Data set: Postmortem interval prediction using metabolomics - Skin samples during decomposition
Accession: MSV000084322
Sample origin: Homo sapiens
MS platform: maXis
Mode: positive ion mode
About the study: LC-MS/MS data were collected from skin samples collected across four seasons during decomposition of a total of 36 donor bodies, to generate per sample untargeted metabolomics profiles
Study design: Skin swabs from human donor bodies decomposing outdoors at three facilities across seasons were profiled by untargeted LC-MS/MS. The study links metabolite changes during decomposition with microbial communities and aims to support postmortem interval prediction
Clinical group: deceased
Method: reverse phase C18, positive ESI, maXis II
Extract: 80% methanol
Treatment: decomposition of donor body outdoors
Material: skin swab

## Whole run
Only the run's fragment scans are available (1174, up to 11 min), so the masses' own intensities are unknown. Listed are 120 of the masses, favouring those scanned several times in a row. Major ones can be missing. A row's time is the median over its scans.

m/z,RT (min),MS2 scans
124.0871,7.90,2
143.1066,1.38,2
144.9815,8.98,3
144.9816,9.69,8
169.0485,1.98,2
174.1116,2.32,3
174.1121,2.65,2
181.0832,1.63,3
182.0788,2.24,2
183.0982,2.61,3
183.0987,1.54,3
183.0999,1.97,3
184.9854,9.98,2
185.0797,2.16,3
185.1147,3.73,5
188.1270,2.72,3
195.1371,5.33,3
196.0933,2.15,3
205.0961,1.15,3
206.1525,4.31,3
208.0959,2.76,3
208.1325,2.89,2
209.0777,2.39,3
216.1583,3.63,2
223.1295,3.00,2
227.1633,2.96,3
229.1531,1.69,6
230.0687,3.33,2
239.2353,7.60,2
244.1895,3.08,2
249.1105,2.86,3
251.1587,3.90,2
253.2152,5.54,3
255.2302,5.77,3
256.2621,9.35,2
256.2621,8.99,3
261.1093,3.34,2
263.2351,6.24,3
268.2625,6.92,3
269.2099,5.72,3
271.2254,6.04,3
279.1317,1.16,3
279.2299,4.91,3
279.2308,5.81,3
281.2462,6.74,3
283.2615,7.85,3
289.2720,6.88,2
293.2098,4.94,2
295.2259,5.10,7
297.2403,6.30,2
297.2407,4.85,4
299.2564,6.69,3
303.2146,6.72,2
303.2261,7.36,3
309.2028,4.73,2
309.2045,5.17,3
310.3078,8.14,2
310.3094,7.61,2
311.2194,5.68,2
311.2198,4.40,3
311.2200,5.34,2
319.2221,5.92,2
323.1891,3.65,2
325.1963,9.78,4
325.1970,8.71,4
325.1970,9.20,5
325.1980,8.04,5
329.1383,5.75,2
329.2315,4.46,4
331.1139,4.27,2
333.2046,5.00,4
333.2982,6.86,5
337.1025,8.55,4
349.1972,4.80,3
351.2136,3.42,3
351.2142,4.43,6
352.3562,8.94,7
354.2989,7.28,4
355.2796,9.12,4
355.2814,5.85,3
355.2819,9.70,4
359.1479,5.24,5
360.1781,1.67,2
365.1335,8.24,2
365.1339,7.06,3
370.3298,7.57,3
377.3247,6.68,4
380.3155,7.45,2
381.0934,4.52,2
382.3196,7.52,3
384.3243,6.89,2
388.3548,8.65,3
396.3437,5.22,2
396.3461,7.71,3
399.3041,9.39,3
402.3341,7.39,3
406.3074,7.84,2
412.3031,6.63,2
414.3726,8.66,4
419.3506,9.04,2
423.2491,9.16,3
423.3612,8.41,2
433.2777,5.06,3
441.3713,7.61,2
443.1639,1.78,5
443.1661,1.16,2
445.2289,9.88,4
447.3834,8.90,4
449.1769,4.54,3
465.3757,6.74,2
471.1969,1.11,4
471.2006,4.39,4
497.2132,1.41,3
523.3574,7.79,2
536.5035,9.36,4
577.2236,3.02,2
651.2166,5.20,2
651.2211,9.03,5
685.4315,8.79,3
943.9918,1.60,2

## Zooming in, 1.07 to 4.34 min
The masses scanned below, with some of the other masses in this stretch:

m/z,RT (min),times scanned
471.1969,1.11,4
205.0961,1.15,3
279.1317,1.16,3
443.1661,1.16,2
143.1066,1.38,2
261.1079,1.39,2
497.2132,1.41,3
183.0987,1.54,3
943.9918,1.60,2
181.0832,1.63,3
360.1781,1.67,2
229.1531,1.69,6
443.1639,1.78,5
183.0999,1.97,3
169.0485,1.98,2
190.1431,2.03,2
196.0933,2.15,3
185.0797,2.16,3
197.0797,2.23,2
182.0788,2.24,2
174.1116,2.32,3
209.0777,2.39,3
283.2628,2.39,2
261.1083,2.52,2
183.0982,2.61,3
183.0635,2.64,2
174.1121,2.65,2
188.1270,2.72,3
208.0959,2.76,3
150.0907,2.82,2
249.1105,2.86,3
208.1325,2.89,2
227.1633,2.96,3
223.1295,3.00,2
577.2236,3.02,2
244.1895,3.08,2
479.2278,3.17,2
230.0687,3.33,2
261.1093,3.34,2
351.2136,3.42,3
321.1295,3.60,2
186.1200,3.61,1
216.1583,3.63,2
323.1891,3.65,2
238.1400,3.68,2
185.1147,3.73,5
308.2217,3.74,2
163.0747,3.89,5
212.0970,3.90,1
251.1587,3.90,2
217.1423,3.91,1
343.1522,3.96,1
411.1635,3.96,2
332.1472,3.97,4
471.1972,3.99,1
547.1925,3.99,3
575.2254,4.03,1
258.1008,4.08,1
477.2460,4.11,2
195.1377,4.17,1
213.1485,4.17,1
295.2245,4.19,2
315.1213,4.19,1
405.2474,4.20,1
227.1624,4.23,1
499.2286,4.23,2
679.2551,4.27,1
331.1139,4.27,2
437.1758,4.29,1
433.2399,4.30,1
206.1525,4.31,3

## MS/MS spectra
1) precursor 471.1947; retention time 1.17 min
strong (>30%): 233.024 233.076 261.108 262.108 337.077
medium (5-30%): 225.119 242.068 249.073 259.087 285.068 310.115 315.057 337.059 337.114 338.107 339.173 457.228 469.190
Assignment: C24H32NaO8+; most likely C24H32O8 as [M+Na]+. No structure assigned. A better scan would help confirm this. (p = 0.75)

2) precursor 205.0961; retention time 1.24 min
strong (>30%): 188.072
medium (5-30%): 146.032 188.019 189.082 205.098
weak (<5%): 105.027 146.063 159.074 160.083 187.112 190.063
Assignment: Neutral losses: NH3 to 188.072. C11H13N2O2+; most likely C11H12N2O2 as [M+H]+. No structure assigned. A better scan would help confirm this. (p = 0.92).
Ranked candidates for C11H12N2O2 [M+H]+:
  Tryptophan, NC(Cc1c[nH]c2ccccc12)C(=O)O 0.37
  2-(1H-indol-3-ylmethylamino)acetic acid, O=C(O)CNCc1c[nH]c2ccccc12 0.18
  something else 0.45

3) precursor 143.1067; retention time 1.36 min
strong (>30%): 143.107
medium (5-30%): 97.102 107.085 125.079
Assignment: Neutral losses: 2 H2O to 107.085, CH2O2 to 97.102. C8H15O2+; most likely C8H14O2 as [M+H]+. No structure assigned. (p = 0.84).
Ranked candidates for C8H14O2 [M+H]+:
  CCCC1CCCC(=O)O1 0.38
  1,4-dimethyl-2-oxabicyclo[2.2.1]heptan-3-ol, CC12CCC(C)(C1)C(O)O2 0.07
  4,4-dimethyloxepan-2-one, CC1(C)CCCOC(=O)C1 0.07
  3-propyloxan-2-one, CCCC1CCCOC1=O 0.05
  something else 0.43

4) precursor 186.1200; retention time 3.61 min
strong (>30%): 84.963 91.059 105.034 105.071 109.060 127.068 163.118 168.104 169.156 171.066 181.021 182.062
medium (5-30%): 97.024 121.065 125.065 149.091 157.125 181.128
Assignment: Ion formula probably C10H17O3+. The selected precursor is its M+1 isotope peak.

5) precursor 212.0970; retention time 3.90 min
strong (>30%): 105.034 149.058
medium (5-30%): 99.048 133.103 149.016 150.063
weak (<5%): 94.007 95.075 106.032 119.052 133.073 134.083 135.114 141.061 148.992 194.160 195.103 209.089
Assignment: Ion formula probably C11H15O4+. The selected precursor is its M+1 isotope peak. (p = 0.64)

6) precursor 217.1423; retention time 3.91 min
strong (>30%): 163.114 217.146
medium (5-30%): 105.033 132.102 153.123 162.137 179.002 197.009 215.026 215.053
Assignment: Ion formula probably C11H21O4+. A better scan would help confirm this.

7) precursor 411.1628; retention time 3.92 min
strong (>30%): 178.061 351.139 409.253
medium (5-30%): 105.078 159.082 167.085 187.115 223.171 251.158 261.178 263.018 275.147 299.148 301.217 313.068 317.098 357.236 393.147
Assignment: Ion formula probably C20H27O9+. This spectrum alone may not be enough to confirm it.

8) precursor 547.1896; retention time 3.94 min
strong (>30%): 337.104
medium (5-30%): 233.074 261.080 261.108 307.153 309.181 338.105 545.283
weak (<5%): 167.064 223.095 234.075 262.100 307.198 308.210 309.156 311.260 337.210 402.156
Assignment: Candidate ion formulas, none certain: C26H31N2O11+ 0.11. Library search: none.

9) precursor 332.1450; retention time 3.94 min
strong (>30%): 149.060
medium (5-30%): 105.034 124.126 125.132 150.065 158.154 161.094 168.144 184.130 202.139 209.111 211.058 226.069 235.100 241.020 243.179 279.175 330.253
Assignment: Ion formula probably C18H22NO5+. A better scan would help confirm this. (p = 0.87).
Ranked candidates for C18H18O5 [M+NH4]+:
  Diethylene glycol dibenzoate, O=C(OCCOCCOC(=O)c1ccccc1)c1ccccc1 0.11
  something else 0.89

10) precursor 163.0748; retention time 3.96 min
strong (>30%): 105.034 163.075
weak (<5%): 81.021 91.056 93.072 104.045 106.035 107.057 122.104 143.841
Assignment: C10H11O2+; most likely C10H10O2 as [M+H]+. No structure assigned. A better scan would help confirm this. (p = 0.80).
Ranked candidates for C10H10O2 [M+H]+:
  Allyl benzoate, C=CCOC(=O)c1ccccc1 0.31
  Benzoylacetone, CC(=O)CC(=O)c1ccccc1 0.09
  1-(7-methoxycyclohepta-1,3,4,6-tetraen-1-yl)ethanone, COC1=CC=C=CC=C1C(C)=O 0.08
  something else 0.52

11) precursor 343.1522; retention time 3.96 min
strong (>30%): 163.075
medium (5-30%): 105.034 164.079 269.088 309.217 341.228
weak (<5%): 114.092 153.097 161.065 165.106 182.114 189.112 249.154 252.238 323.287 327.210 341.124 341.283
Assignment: [M+H]+ of C20H22O5; best candidate, uncertain: Di(propylene glycol) dibenzoate, CC(COCC(C)OC(=O)c1ccccc1)OC(=O)c1ccccc1. (p = 0.60).
Ranked candidates for C20H22O5 [M+H]+:
  Di(propylene glycol) dibenzoate, CC(COCC(C)OC(=O)c1ccccc1)OC(=O)c1ccccc1 0.60
  2-(2-benzoyloxypropoxy)propyl benzoate, CC(COC(=O)c1ccccc1)OCC(C)OC(=O)c1ccccc1 0.08
  3-(3-benzoyloxypropoxy)propyl benzoate, O=C(OCCCOCCCOC(=O)c1ccccc1)c1ccccc1 0.07
  something else 0.25

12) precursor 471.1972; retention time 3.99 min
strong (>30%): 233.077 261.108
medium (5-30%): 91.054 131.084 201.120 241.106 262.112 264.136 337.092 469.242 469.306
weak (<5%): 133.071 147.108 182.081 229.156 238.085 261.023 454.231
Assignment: C24H32NaO8+; most likely C24H32O8 as [M+Na]+. No structure assigned. A better scan would help confirm this. (p = 0.77)

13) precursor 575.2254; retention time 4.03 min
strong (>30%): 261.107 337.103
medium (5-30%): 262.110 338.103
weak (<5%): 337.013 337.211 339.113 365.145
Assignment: Ion formula probably C31H36NaO9+. (p = 0.60)

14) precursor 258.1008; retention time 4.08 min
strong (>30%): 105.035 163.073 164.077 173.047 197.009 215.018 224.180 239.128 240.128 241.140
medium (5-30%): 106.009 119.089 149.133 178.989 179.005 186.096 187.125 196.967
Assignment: Formula: undetermined. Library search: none.

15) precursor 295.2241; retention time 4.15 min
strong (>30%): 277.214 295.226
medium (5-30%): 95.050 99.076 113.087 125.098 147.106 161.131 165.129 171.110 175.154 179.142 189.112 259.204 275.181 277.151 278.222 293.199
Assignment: Neutral losses: H2O to 277.214. Ion formula probably C18H31O3+. (p = 0.85)

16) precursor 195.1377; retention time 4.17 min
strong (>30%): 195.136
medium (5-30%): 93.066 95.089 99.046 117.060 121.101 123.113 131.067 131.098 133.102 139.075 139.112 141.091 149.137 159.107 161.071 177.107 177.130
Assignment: Neutral losses: C4H8 to 139.075. Ion formula C12H19O2+; adduct and structure open.

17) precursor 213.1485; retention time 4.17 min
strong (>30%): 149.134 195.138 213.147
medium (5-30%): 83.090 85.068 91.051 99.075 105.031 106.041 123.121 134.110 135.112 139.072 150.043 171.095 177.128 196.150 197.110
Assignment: Neutral losses: H2O to 195.138, 2 H2O to 177.128, CH2O2 + H2O to 149.134. C12H21O3+; most likely C12H20O3 as [M+H]+. No structure assigned. Some main peaks are unassigned, so the spectrum may be mixed.

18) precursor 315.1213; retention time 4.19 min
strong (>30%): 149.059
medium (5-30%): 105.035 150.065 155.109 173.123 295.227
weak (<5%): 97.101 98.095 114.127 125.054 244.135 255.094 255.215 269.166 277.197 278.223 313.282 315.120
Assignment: [M+H]+ of C18H18O5; best candidate, uncertain: Diethylene glycol dibenzoate, O=C(OCCOCCOC(=O)c1ccccc1)c1ccccc1. A better scan would help confirm this. (p = 0.50).
Ranked candidates for C18H18O5 [M+H]+:
  Diethylene glycol dibenzoate, O=C(OCCOCCOC(=O)c1ccccc1)c1ccccc1 0.50
  something else 0.50

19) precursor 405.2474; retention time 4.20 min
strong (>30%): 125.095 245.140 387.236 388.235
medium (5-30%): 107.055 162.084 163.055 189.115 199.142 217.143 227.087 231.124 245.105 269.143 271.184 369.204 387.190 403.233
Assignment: Neutral losses: H2O to 387.236. Ion formula C20H37O8+; adduct and structure open. A better scan would help confirm this.

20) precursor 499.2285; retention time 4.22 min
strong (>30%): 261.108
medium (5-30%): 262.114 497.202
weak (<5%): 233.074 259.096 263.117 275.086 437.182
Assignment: Ion formula probably C26H36NaO8+. A better scan would help confirm this. (p = 0.84)

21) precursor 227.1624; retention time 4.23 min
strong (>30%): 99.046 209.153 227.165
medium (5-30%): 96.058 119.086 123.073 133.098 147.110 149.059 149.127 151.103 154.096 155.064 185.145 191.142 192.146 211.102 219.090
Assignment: Neutral losses: H2O to 209.153, 2 H2O to 191.142. Ion formula C13H23O3+; adduct and structure open. A better scan would help confirm this.

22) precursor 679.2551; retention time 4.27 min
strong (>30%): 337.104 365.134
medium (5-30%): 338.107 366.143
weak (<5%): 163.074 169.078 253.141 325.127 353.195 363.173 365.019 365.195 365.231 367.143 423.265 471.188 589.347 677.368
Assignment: Candidate ion formulas, none certain: C26H48O18P+ 0.17. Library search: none.

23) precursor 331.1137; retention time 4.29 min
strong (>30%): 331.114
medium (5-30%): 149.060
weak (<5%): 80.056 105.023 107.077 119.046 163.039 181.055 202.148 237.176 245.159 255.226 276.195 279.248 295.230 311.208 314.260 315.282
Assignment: Ion formula probably C18H19O6+. A better scan would help confirm this.

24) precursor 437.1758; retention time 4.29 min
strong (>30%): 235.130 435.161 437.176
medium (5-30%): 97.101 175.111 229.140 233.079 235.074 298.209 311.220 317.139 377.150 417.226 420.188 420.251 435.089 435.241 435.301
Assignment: Ion formula probably C20H30NaO9+. A better scan would help confirm this.

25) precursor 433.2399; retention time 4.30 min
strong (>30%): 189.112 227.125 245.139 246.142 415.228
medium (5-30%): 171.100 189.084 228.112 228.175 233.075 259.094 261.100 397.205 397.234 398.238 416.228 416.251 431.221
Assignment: Neutral losses: H2O to 415.228. Ion formula C21H37O9+; adduct and structure open. A better scan would help confirm this.

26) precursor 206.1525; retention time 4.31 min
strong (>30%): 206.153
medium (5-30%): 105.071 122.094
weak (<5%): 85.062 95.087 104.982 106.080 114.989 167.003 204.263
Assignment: Ion formula C13H20NO+; adduct and structure open. A better scan would help confirm this. (p = 0.98)

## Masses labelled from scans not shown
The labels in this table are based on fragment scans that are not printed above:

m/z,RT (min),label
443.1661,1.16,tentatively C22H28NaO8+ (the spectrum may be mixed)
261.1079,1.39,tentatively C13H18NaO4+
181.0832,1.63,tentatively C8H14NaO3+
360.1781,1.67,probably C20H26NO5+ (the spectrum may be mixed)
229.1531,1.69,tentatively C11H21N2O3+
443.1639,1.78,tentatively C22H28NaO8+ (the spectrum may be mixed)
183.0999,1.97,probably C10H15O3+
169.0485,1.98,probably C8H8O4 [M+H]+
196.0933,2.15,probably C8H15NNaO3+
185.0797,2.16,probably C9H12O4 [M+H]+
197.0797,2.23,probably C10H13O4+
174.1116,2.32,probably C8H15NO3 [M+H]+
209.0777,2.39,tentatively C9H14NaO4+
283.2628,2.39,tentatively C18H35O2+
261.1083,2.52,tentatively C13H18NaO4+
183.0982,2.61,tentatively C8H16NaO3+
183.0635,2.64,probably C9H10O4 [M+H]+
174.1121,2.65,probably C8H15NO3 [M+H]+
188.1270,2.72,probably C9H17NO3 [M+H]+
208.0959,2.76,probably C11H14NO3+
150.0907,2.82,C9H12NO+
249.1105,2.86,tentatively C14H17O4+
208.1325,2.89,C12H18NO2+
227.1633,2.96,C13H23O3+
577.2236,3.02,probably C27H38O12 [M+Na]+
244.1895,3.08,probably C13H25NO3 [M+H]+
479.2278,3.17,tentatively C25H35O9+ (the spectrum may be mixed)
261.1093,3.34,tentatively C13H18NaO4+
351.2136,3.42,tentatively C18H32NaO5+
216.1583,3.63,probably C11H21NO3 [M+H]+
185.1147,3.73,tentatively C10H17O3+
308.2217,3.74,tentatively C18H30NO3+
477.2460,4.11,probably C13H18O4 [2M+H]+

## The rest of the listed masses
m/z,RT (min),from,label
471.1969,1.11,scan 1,probably C24H32O8 [M+Na]+
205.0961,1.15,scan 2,probably C11H12N2O2 [M+H]+
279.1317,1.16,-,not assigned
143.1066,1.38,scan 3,probably C8H14O2 [M+H]+
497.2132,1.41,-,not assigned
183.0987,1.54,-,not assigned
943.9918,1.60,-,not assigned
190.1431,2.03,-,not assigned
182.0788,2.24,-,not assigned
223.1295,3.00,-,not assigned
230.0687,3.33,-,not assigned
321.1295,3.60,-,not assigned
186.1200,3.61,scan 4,perhaps an isotope peak of C10H17O3+
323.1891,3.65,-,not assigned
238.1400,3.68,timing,probably [M+Na]+ of the molecule that gives 216.1583 (C11H21NO3)
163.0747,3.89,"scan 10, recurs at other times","probably C10H10O2 [M+H]+ (perhaps background, or a peak's tail)"
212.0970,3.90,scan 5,perhaps an isotope peak of C11H15O4+
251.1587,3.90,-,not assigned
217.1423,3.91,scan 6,tentatively C11H21O4+
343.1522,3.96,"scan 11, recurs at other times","tentatively Di(propylene glycol) dibenzoate, C20H22O5 [M+H]+, usually a lab contaminant (perhaps background, or a peak's tail)"
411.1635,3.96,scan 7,tentatively C20H27O9+
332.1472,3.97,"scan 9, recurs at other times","tentatively C18H22NO5+ (perhaps background, or a peak's tail)"
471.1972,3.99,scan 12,probably C24H32O8 [M+Na]+
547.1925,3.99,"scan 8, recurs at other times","not assigned (perhaps background, or a peak's tail)"
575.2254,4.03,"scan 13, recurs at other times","tentatively C31H36NaO9+ (perhaps background, or a peak's tail)"
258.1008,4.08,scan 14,not assigned
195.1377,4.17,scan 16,probably C12H19O2+
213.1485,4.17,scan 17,probably C12H20O3 [M+H]+ (the spectrum may be mixed)
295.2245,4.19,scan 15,tentatively C18H31O3+
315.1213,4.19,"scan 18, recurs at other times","tentatively Diethylene glycol dibenzoate, C18H18O5 [M+H]+, usually a lab contaminant (perhaps background, or a peak's tail)"
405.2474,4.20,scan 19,probably C20H37O8+
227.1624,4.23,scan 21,probably C13H23O3+
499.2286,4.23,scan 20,tentatively C26H36NaO8+
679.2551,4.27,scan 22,not assigned
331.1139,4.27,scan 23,tentatively C18H19O6+
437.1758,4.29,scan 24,tentatively C20H30NaO9+
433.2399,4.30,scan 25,probably C21H37O9+
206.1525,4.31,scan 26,probably C13H20NO+

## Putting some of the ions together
- At 3.63 min, 2 masses probably come from one molecule, C11H21NO3: 216.1583 [M+H]+ and 238.1400 [M+Na]+.